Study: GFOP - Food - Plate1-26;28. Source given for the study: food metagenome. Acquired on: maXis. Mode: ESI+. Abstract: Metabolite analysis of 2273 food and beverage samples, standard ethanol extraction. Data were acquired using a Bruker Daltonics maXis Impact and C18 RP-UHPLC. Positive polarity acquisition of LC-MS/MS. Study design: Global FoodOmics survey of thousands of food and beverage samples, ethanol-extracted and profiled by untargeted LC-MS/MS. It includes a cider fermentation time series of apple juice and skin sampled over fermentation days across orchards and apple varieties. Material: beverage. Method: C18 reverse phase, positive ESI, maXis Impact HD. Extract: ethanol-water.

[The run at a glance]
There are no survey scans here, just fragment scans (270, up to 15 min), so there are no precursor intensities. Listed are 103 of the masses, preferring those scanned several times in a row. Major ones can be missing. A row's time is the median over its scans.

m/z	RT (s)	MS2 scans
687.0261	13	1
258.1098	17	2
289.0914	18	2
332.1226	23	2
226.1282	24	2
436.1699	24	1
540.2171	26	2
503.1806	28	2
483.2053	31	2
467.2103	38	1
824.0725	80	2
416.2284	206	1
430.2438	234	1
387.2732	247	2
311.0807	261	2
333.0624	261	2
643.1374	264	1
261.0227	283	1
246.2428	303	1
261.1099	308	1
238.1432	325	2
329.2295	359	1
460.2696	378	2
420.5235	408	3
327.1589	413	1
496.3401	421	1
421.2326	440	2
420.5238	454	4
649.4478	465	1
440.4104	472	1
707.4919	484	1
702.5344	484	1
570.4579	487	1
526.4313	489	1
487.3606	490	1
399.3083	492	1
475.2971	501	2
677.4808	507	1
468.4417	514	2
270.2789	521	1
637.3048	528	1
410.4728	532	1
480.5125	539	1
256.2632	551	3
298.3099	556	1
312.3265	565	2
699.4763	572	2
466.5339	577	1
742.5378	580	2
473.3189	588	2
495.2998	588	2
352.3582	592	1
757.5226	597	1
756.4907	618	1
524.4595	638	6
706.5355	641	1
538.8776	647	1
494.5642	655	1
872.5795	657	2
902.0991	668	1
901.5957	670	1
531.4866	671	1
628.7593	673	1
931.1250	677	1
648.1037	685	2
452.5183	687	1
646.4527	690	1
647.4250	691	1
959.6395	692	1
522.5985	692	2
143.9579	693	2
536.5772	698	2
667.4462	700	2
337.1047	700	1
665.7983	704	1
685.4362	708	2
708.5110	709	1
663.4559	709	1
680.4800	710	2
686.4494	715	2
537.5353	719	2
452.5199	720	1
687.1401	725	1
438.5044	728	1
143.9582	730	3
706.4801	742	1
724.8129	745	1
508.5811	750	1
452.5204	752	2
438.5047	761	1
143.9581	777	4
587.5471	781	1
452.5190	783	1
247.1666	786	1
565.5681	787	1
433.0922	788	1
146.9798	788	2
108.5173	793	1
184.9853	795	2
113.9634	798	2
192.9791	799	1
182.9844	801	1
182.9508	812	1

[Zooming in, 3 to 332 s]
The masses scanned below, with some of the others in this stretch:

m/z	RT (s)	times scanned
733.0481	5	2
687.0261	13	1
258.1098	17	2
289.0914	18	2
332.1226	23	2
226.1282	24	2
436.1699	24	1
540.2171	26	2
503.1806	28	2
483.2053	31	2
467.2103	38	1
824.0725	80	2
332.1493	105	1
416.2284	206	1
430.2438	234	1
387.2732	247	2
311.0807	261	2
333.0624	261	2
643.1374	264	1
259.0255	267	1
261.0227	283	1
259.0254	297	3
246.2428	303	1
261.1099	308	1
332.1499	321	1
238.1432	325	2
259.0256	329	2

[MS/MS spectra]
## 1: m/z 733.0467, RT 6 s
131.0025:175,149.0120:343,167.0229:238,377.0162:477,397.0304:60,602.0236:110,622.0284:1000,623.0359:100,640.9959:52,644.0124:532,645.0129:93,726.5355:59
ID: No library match. Formula candidates: C21H27NaO25P+ 0.08.

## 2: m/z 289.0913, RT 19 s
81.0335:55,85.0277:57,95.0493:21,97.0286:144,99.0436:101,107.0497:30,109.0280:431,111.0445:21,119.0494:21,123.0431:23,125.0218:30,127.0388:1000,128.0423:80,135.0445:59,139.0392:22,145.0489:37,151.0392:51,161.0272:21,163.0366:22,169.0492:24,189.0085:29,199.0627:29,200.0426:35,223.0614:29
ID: Composition C12H17O8+; not identified further. Estimated probability 1.00.
Fragment ions:
151.0392 = C8H7O3+ loss of C4H10O5
135.0445 = C8H7O2+ loss of C4H10O6
127.0388 = C6H7O3+ loss of C6H10O5
109.0280 = C6H5O2+ loss of C6H12O6
99.0436 = C5H7O2+ loss of C7H10O6
97.0286 = C5H5O2+ loss of C7H12O6
85.0277 = C4H5O2+
81.0335 = C5H5O+

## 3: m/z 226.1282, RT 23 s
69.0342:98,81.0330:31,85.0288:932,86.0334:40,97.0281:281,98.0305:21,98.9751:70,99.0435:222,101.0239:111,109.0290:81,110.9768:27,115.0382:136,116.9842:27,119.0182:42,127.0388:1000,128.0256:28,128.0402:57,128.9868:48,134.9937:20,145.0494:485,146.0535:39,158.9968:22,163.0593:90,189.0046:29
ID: Ion C8H20NO6+, likely [M+NH4]+ of C8H16O6; structure open. Estimated probability 0.99. Class: Organooxygen compounds.
Fragment ions:
163.0593 = C6H11O5+
145.0494 = C6H9O4+
127.0388 = C6H7O3+
115.0382 = C5H7O3+
109.0290 = C6H5O2+
101.0239 = C4H5O3+
99.0435 = C5H7O2+
97.0281 = C5H5O2+
85.0288 = C4H5O2+
69.0342 = C4H5O+
Candidates for C8H16O6 [M+NH4]+, with the chance of each:
Eleutheroside C, CCOC1OC(CO)C(O)C(O)C1O: 45%
Ethyl beta-d-galactofuranoside, CCOC1OC(C(O)CO)C(O)C1O: 13%
none of these: 42%

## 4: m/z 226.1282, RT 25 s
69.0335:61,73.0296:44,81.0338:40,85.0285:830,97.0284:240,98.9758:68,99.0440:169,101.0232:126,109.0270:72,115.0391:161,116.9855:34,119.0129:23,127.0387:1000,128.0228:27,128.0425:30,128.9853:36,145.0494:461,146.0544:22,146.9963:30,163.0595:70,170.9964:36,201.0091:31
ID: [M+NH4]+ of C8H16O6; a weak lead is Eleutheroside C, CCOC1OC(CO)C(O)C(O)C1O or something close to it. Estimated probability 0.60. Class: Organooxygen compounds.
Fragment ions:
163.0595 = C6H11O5+
145.0494 = C6H9O4+
127.0387 = C6H7O3+
115.0391 = C5H7O3+
101.0232 = C4H5O3+
99.0440 = C5H7O2+
97.0284 = C5H5O2+
85.0285 = C4H5O2+
69.0335 = C4H5O+

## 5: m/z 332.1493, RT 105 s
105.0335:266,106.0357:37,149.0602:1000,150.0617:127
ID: Likely Diethylene glycol dibenzoate, O=C(OCCOCCOC(=O)c1ccccc1)c1ccccc1 or a close isomer (C18H18O5, [M+NH4]+). Estimated probability 0.89. Class: Benzene and substituted derivatives.
Fragment ions:
149.0602 = C9H9O2+ loss of C9H13NO3
105.0335 = C7H5O+
Candidates for C18H18O5 [M+NH4]+, with the chance of each:
Diethylene glycol dibenzoate, O=C(OCCOCCOC(=O)c1ccccc1)c1ccccc1: 49%
none of these: 51%

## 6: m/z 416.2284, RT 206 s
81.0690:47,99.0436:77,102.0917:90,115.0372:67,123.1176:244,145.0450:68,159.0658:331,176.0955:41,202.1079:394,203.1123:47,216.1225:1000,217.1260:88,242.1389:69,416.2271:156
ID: Ion C20H34NO8+, likely [M+H]+ of C20H33NO8; structure open. Estimated probability 0.98.
Fragment ions:
416.2271 = C20H34NO8+ precursor
242.1389 = C12H20NO4+ loss of C8H14O4
216.1225 = C10H18NO4+
202.1079 = C9H16NO4+
159.0658 = C7H11O4+
123.1176 = C9H15+
102.0917 = C5H12NO+
99.0436 = C5H7O2+
81.0690 = C6H9+
Candidates for C20H33NO8 [M+H]+, with the chance of each:
COC(=O)CCC(=O)OCCN1C(C)(C)CC(OC(=O)CCC(=O)O)CC1(C)C (in silico): 17%
none of these: 83%

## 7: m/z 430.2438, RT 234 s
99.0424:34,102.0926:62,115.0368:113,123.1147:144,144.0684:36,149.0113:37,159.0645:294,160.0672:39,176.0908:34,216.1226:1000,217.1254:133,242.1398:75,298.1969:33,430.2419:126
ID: Likely COC(=O)CCC(=O)OCCN1C(C)(C)CC(OC(=O)CCC(=O)OC)CC1(C)C (C21H35NO8, [M+H]+). Estimated probability 0.78. Class: Carboxylic acids and derivatives.
Fragment ions:
430.2419 = C21H36NO8+ precursor
242.1398 = C12H20NO4+ loss of C9H16O4
216.1226 = C10H18NO4+
159.0645 = C7H11O4+ (*CCOC(=O)CCC(=O)OC)
Candidates for C21H35NO8 [M+H]+, with the chance of each:
COC(=O)CCC(=O)OCCN1C(C)(C)CC(OC(=O)CCC(=O)OC)CC1(C)C: 78%
none of these: 22%

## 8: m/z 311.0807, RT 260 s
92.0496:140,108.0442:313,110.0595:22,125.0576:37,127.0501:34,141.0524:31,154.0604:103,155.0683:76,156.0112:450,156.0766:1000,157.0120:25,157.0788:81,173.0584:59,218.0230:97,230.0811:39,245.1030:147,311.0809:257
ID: Likely Sulfadimethoxine, COc1cc(NS(=O)(=O)c2ccc(N)cc2)nc(OC)n1 (C12H14N4O4S, [M+H]+). Estimated probability 0.79. Class: Benzene and substituted derivatives.
Fragment ions:
311.0809 = C12H15N4O4S+ precursor
245.1030 = C12H13N4O2+ loss of H2O2S
218.0230 = C6H8N3O4S+ (*S(=O)(=O)Nc1cc(OC)nc(OC)n1)
156.0766 = C6H10N3O2+ (*Nc1cc(OC)nc(OC)n1)
156.0112 = C6H6NO2S+ (*S(=O)(=O)c1ccc(N)cc1)
154.0604 = C6H8N3O2+ (*Nc1cc(OC)nc(OC)n1)
108.0442 = C6H6NO+
92.0496 = C6H6N+ (*c1ccc(N)cc1)
Candidates for C12H14N4O4S [M+H]+, with the chance of each:
Sulfadimethoxine, COc1cc(NS(=O)(=O)c2ccc(N)cc2)nc(OC)n1: 79%
sulphamoprine, COc1cc(OC)nc(NS(=O)(=O)c2ccc(N)cc2)n1: 9%
Sulfadoxine, COc1ncnc(NS(=O)(=O)c2ccc(N)cc2)c1OC: 5%
none of these: 7%

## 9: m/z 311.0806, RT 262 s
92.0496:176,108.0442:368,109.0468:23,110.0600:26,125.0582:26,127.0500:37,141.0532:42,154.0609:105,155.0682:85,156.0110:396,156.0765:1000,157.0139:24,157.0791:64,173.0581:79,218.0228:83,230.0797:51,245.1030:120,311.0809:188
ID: Likely Sulfadimethoxine, COc1cc(NS(=O)(=O)c2ccc(N)cc2)nc(OC)n1 (C12H14N4O4S, [M+H]+). Estimated probability 0.79. Class: Benzene and substituted derivatives.
Fragment ions:
311.0809 = C12H15N4O4S+ precursor
245.1030 = C12H13N4O2+ loss of H2O2S
218.0228 = C6H8N3O4S+ (*S(=O)(=O)Nc1cc(OC)nc(OC)n1)
156.0765 = C6H10N3O2+ (*Nc1cc(OC)nc(OC)n1)
156.0110 = C6H6NO2S+ (*S(=O)(=O)c1ccc(N)cc1)
154.0609 = C6H8N3O2+ (*Nc1cc(OC)nc(OC)n1)
108.0442 = C6H6NO+
92.0496 = C6H6N+ (*c1ccc(N)cc1)
Candidates for C12H14N4O4S [M+H]+, with the chance of each:
Sulfadimethoxine, COc1cc(NS(=O)(=O)c2ccc(N)cc2)nc(OC)n1: 79%
sulphamoprine, COc1cc(OC)nc(NS(=O)(=O)c2ccc(N)cc2)n1: 9%
Sulfadoxine, COc1ncnc(NS(=O)(=O)c2ccc(N)cc2)c1OC: 5%
none of these: 7%

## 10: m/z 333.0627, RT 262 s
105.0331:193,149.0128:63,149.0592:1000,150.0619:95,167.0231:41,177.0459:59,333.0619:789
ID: Elutes with scan 8, and together they fit one molecule, C12H14N4O4S, as [M+H]+ there and [M+Na]+ here. Likely Sulfadimethoxine, COc1cc(NS(=O)(=O)c2ccc(N)cc2)nc(OC)n1 (C12H14N4O4S, [M+Na]+). Estimated probability 0.74. Class: Benzene and substituted derivatives. Another ion of the same compound would help confirm this.
Fragment ions:
333.0619 = C12H14N4NaO4S+ precursor
177.0459 = C7H10N2NaS+ loss of C5H4N2O4
149.0592 = C9H9O2+ loss of C3H5N4NaO2S
105.0331 = C7H5O+

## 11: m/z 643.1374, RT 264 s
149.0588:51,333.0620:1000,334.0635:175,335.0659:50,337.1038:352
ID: Comes out with scan 8, and together they fit one molecule, C12H14N4O4S, as [M+H]+ there and [2M+Na]+ here. The ion is then C24H28N8NaO8S2+.
Fragment ions:
149.0588 = C9H9O2+

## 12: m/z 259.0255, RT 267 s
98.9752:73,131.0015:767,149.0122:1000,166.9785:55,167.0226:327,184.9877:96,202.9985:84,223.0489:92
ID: Reads as metal adduct ion. Estimated probability 0.82.

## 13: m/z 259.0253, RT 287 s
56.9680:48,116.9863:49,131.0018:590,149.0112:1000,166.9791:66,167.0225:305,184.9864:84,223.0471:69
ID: Reads as metal adduct ion. Estimated probability 0.82.

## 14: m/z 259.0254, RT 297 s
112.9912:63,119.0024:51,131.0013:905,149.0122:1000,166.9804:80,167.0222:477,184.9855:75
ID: Reads as metal adduct ion. Estimated probability 0.82.

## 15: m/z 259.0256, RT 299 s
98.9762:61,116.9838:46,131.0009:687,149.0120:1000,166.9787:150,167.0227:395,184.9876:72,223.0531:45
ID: Reads as metal adduct ion. Estimated probability 0.82.

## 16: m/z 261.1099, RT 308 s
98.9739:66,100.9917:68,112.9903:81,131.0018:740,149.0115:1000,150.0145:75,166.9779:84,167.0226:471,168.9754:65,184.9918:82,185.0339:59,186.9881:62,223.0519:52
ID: Reads as calcium adduct ion (CaC7H22N2O4Na+). Estimated probability 0.60.

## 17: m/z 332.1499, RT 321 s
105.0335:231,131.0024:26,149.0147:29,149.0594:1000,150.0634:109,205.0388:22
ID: Tentatively Diethylene glycol dibenzoate, O=C(OCCOCCOC(=O)c1ccccc1)c1ccccc1 (C18H18O5, [M+NH4]+). Estimated probability 0.51. Class: Benzene and substituted derivatives.
Fragment ions:
149.0594 = C9H9O2+ loss of C9H13NO3
105.0335 = C7H5O+
Candidates for C18H18O5 [M+NH4]+, with the chance of each:
Diethylene glycol dibenzoate, O=C(OCCOCCOC(=O)c1ccccc1)c1ccccc1: 51%
none of these: 49%

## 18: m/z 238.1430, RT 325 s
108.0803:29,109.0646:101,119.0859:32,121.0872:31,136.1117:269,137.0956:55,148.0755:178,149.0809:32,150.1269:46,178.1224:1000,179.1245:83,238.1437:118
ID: Ion C13H20NO3+, likely [M+H]+ of C13H19NO3; structure open. Estimated probability 0.86.
Fragment ions:
238.1437 = C13H20NO3+ precursor
178.1224 = C11H16NO+ loss of C2H4O2
150.1269 = C10H16N+ loss of C3H4O3
148.0755 = C9H10NO+ loss of C4H10O2
137.0956 = C9H13O+ loss of C4H7NO2
136.1117 = C9H14N+ loss of C4H6O3
109.0646 = C7H9O+ loss of C6H11NO2

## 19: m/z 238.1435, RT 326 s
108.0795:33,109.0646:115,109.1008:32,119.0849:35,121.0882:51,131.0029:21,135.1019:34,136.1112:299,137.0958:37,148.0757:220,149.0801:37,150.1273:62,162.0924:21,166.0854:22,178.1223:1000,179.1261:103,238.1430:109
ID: Ion C13H20NO3+, likely [M+H]+ of C13H19NO3; structure open. Estimated probability 0.85.
Fragment ions:
238.1430 = C13H20NO3+ precursor
178.1223 = C11H16NO+ loss of C2H4O2
150.1273 = C10H16N+ loss of C3H4O3
148.0757 = C9H10NO+ loss of C4H10O2
136.1112 = C9H14N+ loss of C4H6O3
109.0646 = C7H9O+ loss of C6H11NO2

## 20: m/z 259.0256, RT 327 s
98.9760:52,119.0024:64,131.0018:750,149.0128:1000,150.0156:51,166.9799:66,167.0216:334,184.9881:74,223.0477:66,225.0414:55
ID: Reads as metal adduct ion. Estimated probability 0.82.

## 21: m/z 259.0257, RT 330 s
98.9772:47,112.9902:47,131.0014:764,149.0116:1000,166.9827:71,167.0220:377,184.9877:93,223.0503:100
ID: Reads as metal adduct ion. Estimated probability 0.82.

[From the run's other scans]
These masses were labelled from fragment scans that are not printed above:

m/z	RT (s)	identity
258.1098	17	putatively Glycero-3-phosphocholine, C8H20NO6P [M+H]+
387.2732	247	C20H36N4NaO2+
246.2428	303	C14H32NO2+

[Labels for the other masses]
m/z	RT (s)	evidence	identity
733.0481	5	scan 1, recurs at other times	unassigned (perhaps background, or a peak's tail)
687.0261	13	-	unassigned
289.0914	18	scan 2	C12H17O8+
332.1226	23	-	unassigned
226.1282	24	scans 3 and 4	tentatively Eleutheroside C or an isomer, C8H16O6 [M+NH4]+
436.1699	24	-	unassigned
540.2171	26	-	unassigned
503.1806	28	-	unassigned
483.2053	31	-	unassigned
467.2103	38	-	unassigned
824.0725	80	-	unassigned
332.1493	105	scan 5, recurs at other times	likely Diethylene glycol dibenzoate or an isomer, C18H18O5 [M+NH4]+, usually a lab contaminant (perhaps background, or a peak's tail)
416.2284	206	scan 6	probably C20H33NO8 [M+H]+
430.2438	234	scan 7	likely COC(=O)CCC(=O)OCCN1C(C)(C)CC(OC(=O)CCC(=O)OC)CC1(C)C, C21H35NO8 [M+H]+, usually a lab contaminant
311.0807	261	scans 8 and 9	likely Sulfadimethoxine, C12H14N4O4S [M+H]+, often an added standard
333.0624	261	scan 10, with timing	probably [M+Na]+ of the molecule that gives 311.0807 (likely Sulfadimethoxine), often an added standard
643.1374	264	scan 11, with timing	probably [2M+Na]+ of the molecule that gives 311.0807 (likely Sulfadimethoxine), often an added standard
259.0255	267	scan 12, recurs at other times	probably a metal adduct ion (perhaps background, or a peak's tail)
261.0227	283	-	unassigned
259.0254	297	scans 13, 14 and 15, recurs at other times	probably a metal adduct ion (perhaps background, or a peak's tail)
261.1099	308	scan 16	probably a calcium adduct ion
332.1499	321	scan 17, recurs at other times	tentatively Diethylene glycol dibenzoate, C18H18O5 [M+NH4]+, usually a lab contaminant (perhaps background, or a peak's tail)
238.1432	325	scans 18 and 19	probably C13H19NO3 [M+H]+
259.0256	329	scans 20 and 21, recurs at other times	probably a metal adduct ion (perhaps background, or a peak's tail)

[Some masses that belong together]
- At 261 s, 3 masses probably come from one molecule, likely Sulfadimethoxine (C12H14N4O4S), often an added standard: 311.0807 [M+H]+, 333.0624 [M+Na]+ and 643.1374 [2M+Na]+.